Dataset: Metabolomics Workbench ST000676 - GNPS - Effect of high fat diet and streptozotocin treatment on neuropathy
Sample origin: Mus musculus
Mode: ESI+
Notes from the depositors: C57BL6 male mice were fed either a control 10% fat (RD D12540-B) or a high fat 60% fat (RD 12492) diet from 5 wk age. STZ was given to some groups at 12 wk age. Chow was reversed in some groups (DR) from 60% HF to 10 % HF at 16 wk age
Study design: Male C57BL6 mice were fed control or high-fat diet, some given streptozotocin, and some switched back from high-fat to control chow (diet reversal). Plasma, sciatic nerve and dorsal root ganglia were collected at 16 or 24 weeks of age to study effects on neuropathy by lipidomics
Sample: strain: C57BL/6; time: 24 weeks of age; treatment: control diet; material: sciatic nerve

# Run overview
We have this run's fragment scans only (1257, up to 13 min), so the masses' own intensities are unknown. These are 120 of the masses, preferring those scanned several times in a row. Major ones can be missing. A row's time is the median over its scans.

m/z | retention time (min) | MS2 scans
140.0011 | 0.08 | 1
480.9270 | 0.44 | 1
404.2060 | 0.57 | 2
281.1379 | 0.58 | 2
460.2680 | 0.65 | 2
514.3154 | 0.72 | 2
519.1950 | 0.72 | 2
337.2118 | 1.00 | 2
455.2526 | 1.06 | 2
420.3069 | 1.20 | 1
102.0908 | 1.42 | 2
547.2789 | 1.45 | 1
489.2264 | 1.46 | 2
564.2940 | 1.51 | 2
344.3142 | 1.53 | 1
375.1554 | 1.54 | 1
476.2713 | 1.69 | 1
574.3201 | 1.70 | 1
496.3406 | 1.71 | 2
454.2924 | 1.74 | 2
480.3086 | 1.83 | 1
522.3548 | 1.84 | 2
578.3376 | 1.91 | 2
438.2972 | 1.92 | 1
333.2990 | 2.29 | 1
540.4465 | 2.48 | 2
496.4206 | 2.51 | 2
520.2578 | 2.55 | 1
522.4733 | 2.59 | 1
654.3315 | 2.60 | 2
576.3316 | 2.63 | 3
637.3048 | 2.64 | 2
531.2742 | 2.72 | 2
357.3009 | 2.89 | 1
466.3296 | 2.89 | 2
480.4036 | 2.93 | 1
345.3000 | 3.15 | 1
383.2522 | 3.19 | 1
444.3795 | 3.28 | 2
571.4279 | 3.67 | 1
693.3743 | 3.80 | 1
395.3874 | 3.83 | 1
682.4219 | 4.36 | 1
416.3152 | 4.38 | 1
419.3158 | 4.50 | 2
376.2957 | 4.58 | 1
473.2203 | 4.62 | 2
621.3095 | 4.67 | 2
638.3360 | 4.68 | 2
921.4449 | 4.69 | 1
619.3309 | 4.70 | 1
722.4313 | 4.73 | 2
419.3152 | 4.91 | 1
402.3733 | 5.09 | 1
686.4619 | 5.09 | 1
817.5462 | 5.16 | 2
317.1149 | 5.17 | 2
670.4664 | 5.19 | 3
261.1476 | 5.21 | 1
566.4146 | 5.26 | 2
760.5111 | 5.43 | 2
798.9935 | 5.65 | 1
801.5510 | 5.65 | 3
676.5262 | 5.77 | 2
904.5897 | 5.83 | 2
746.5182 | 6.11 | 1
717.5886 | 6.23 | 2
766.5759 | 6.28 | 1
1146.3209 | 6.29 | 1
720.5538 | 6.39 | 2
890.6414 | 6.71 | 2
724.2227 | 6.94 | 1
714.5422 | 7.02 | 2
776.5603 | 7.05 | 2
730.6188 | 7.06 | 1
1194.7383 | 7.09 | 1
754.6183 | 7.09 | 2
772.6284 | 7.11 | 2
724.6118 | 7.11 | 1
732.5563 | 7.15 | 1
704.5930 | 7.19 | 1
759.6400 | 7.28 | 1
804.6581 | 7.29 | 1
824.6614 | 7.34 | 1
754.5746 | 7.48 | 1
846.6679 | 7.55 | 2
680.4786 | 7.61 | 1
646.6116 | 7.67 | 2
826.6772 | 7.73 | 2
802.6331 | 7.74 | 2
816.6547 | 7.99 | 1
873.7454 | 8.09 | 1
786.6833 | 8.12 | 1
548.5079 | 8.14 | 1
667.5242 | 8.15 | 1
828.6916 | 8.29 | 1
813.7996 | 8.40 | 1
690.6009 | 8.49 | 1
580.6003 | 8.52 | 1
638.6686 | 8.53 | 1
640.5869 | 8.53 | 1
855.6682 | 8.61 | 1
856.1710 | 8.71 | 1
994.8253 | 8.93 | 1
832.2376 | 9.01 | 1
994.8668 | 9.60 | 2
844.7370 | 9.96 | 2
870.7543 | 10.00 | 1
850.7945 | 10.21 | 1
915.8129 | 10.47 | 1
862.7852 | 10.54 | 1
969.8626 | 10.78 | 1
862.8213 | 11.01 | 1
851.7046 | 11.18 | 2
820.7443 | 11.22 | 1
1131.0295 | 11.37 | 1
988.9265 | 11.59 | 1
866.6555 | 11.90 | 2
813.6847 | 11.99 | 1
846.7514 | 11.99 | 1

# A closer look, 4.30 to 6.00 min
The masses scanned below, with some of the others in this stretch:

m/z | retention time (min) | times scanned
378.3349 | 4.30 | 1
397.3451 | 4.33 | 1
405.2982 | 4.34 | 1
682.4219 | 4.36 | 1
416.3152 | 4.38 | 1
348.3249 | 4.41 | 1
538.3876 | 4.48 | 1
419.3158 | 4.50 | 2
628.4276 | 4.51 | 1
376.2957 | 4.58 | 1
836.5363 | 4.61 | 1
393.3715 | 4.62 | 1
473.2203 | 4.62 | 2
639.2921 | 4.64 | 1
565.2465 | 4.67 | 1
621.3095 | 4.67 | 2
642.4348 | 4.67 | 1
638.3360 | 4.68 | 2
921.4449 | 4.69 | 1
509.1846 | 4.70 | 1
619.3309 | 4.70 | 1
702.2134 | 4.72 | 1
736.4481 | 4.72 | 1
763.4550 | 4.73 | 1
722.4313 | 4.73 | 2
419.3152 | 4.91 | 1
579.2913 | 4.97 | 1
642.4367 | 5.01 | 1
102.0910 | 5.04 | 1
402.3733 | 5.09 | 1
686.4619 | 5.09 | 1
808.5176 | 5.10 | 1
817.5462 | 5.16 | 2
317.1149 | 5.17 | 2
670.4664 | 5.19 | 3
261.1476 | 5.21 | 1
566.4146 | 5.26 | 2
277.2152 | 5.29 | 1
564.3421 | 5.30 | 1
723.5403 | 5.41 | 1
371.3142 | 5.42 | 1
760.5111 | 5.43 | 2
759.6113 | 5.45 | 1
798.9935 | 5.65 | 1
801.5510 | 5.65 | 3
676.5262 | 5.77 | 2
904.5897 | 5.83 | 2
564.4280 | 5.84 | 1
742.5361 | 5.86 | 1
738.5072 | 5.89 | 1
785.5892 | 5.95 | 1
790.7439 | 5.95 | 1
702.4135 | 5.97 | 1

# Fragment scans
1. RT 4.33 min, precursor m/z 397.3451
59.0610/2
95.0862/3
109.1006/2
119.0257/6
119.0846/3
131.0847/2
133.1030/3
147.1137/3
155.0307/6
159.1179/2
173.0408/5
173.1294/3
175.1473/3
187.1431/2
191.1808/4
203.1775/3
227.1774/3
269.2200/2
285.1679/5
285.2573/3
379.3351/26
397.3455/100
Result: The ion is C28H45O+. A better scan would help confirm this.
Structure candidates for C28H44O [M+H]+, most likely first:
0.14 ergosta-5,7,24(28)-trien-3beta-ol, C=C(CCC(C)C1CCC2C3=CC=C4CC(O)CCC4(C)C3CCC21C)C(C)C
0.10 C=C1CCC(C)(O)CC1=CC=C1CCCC2(C)C1CCC2C(C)C=CCC(C)C
0.03 31-Nordehydrolanosterol, CC(C)=CCCC(C)C1CCC2C3=CCC4C(C)C(O)CCC4(C)C3=CCC21C
0.73 other
Annotated peaks:
95.0862 C7H11+
109.1006 C8H13+
119.0846 C9H11+
131.0847 C10H11+
175.1473 C13H19+
227.1774 C17H23+ loss of C11H22O
285.2573 C21H33+ loss of C7H12O
379.3351 C28H43+ loss of H2O
397.3455 C28H45O+ (precursor)

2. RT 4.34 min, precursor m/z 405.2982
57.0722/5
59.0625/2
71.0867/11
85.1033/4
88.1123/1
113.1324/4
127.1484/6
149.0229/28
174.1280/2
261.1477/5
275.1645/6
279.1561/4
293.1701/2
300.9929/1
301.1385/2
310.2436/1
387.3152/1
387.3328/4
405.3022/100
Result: Low-mass fragments fit 174.1280 C12H16N+, 127.1484 C9H19+, 113.1324 C8H17+.

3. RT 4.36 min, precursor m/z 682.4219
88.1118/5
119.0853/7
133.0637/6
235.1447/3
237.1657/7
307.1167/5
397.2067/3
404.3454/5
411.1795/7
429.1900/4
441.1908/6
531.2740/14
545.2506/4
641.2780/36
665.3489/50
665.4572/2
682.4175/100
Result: Low-mass fragments fit 119.0853 C9H11+, 88.1118 C5H14N+.

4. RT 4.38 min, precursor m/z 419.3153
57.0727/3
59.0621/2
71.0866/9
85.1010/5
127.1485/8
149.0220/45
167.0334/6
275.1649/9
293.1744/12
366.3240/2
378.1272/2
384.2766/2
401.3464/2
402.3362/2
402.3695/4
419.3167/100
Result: Ion C26H43O4+, likely [M+H]+ of C26H42O4; structure open. Likely class: Benzene and substituted derivatives. A better scan would help confirm this.
Structure candidates for C26H42O4 [M+H]+, most likely first:
0.12 Diisononyl phthalate, CC(C)CCCCCCOC(=O)c1ccccc1C(=O)OCCCCCCC(C)C
0.11 2-(15-methylheptadecoxycarbonyl)benzoic acid, CCC(C)CCCCCCCCCCCCCCOC(=O)c1ccccc1C(=O)O
0.08 2-(16-methylheptadecoxycarbonyl)benzoic acid, CC(C)CCCCCCCCCCCCCCCOC(=O)c1ccccc1C(=O)O
0.06 bis(4,5-dimethylheptyl) benzene-1,2-dicarboxylate, CCC(C)C(C)CCCOC(=O)c1ccccc1C(=O)OCCCC(C)C(C)CC
0.04 CCCCCCCCCCCCOC(=O)c1ccccc1C(=O)OC(C)C(C)(C)C
0.59 other
Annotated peaks:
85.1010 C6H13+
127.1485 C9H19+
149.0220 C8H5O3+
167.0334 C8H7O4+
275.1649 C17H23O3+ loss of C9H20O
293.1744 C17H25O4+ loss of C9H18
419.3167 C26H43O4+ (precursor)

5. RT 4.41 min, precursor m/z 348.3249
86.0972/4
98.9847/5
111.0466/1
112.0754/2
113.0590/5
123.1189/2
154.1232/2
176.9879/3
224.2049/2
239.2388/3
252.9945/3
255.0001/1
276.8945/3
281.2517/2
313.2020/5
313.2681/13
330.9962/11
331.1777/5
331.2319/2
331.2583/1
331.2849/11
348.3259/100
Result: Best ion formula, uncertain: C23H42NO+. A better scan would help confirm this.

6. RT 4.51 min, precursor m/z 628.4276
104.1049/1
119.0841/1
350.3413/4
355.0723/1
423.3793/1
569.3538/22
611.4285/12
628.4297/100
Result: Likely the lipid LPC 24:1 (C32H64NO7P, [M+Na]+).
Annotated peaks:
119.0841 C9H11+
350.3413 C23H44NO+
569.3538 C29H55NaO7P+ loss of C3H9N
628.4297 C32H64NNaO7P+ (precursor)

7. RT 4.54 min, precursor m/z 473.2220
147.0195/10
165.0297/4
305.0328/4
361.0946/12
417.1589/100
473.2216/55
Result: Losses from the precursor: C4H8 to 417.1589. Tentative formulas, best first: C23H39O6P2+, score 0.12.

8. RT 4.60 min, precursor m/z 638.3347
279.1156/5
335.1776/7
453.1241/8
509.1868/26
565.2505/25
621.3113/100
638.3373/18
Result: Best ion formula, uncertain: C33H54NO7P2+.
Structure candidates for C33H50O7P2 [M+NH4]+, most likely first:
0.39 CC(C)(C)c1ccc(OP2OCC3(CO2)COP(=O)(Oc2ccc(C(C)(C)C)cc2C(C)(C)C)OC3)c(C(C)(C)C)c1
0.61 other
Annotated peaks:
453.1241 C21H27O7P2+ loss of C12H27N
509.1868 C25H35O7P2+ loss of C8H19N
621.3113 C33H51O7P2+ loss of NH3
638.3373 C33H54NO7P2+ (precursor)

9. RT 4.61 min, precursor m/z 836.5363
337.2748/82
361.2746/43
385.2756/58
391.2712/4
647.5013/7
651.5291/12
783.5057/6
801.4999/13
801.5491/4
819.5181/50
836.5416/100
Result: The ion is C46H79NO10P+. Likely class: Glycerophospholipids.
Annotated peaks:
361.2746 C23H37O3+
801.4999 C46H74O9P+ loss of H2O + NH3
819.5181 C46H76O10P+ loss of NH3
836.5416 C46H79NO10P+ (precursor)

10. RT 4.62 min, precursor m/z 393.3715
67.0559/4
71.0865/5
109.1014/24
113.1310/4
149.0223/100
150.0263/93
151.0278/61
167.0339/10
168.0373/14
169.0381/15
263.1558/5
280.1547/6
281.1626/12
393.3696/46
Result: The ion is C26H49O2+. Another ion of the same compound would help confirm this. Some main peaks are unassigned, so the spectrum may be mixed.

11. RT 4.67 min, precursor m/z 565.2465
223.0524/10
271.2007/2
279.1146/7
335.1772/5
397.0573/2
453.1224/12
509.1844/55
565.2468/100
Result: Best ion formula, uncertain: C29H43O7P2+.
Annotated peaks:
397.0573 C17H19O7P2+ loss of C12H24
453.1224 C21H27O7P2+ loss of C8H16
509.1844 C25H35O7P2+ loss of C4H8
565.2468 C29H43O7P2+ (precursor)

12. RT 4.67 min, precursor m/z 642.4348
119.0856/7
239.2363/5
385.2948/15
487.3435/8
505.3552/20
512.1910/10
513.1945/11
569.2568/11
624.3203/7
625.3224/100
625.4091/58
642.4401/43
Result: Losses from the precursor: NH3 to 625.4091. Low-mass fragments fit 119.0856 C9H11+.

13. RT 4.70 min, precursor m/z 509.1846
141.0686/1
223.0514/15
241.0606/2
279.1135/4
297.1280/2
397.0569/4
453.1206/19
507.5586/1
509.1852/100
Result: Likely metal adduct ion.

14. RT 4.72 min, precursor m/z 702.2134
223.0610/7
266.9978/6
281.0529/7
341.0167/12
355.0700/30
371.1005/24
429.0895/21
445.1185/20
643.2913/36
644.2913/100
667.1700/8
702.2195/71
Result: Likely siloxane background ion. A better scan would help confirm this.

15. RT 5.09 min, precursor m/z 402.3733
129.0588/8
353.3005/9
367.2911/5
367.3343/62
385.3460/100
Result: Losses from the precursor: NH3 to 385.3460, H2O + NH3 to 367.3343. Tentative formulas, best first: C27H48NO+, score 0.79. The first would be C27H47NO as [M+H]+. If C27H48NO+: fragment formulas: 385.3460 C27H45O+, 367.3343 C27H43+.

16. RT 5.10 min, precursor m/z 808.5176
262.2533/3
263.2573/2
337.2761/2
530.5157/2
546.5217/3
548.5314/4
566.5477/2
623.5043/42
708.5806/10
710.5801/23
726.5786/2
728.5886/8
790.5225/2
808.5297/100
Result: The ion is C44H75NO10P+.

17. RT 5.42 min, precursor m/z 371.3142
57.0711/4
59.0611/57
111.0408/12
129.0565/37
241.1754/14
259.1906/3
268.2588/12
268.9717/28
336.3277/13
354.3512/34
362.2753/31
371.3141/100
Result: The ion is C22H43O4+. A better scan would help confirm this.

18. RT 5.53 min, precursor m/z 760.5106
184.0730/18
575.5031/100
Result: [M+H]+ of PS 34:2, C40H74NO10P.
Annotated peaks:
184.0730 C5H15NO4P+
575.5031 C37H67O4+ loss of C3H8NO6P

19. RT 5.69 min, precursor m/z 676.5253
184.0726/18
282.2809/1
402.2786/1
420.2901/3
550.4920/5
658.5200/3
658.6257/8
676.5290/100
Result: Level 3: PC O-29:1 | C37H74NO7P | [M+H]+.
Annotated peaks:
184.0726 C5H15NO4P+
550.4920 C31H69NO4P+ loss of C6H6O3
676.5290 C37H75NO7P+ (precursor)

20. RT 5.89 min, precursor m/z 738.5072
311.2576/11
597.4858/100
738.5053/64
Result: The ion is C41H73NO8P+. Likely class: Glycerophospholipids.
Annotated peaks:
311.2576 C19H35O3+
597.4858 C39H65O4+ loss of C2H8NO4P
738.5053 C41H73NO8P+ (precursor)

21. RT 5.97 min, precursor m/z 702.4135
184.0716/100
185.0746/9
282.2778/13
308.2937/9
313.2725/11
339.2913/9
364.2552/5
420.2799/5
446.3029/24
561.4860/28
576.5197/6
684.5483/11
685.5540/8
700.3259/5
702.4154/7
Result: The ion is best explained as C39H61NO8P+.
Annotated peaks:
282.2778 C18H36NO+
308.2937 C20H38NO+
313.2725 C19H37O3+
702.4154 C39H61NO8P+ (precursor)

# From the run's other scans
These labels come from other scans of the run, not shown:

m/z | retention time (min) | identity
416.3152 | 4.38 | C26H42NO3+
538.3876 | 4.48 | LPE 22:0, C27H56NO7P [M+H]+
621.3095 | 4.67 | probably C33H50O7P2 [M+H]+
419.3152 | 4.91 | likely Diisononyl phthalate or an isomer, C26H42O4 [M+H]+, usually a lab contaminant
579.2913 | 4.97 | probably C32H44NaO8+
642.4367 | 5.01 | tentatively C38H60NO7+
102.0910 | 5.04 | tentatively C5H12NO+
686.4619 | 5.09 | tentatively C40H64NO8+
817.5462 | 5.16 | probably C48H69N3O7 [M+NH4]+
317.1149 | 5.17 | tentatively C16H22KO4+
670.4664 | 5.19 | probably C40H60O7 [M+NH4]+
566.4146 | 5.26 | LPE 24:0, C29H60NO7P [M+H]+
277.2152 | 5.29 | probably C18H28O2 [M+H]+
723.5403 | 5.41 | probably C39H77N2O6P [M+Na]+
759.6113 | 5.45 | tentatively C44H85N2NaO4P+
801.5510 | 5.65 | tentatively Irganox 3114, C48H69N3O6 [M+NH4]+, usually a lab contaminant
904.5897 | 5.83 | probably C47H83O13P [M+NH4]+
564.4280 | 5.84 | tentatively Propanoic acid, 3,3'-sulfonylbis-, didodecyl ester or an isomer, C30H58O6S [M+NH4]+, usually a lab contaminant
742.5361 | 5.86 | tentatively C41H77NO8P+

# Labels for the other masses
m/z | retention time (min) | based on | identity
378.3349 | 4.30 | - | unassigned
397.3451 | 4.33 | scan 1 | probably C28H45O+
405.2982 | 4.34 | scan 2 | unassigned
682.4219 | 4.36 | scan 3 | unassigned
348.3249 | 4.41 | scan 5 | tentatively C23H42NO+
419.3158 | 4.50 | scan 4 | probably C26H42O4 [M+H]+
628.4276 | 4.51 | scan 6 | likely LPC 24:1, C32H64NO7P [M+Na]+
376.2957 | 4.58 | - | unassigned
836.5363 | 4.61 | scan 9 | C46H79NO10P+
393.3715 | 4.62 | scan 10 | probably C26H49O2+ (the spectrum may be mixed)
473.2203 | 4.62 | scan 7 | unassigned
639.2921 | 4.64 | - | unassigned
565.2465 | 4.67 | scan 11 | tentatively C29H43O7P2+
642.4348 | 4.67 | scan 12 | unassigned
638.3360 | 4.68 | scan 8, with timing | probably [M+NH4]+ of the molecule that gives 621.3095 (C33H50O7P2)
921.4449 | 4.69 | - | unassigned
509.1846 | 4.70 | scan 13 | probably a metal adduct ion
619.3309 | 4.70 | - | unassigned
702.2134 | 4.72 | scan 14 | probably a siloxane background ion
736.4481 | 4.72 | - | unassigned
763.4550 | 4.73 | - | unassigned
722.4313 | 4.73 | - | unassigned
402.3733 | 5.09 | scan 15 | unassigned
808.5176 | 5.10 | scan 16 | probably C44H75NO10P+
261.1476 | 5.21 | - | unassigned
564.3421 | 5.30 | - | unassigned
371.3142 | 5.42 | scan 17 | probably C22H43O4+
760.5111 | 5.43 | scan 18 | PS 34:2, C40H74NO10P [M+H]+
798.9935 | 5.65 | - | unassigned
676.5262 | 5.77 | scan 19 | PC O-29:1, C37H74NO7P [M+H]+
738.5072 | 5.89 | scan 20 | C41H73NO8P+
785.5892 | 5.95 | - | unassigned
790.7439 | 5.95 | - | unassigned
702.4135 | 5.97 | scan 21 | C39H61NO8P+

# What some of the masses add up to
- At 4.67 min, 2 masses probably come from one molecule, C33H50O7P2: 621.3095 [M+H]+ and 638.3360 [M+NH4]+.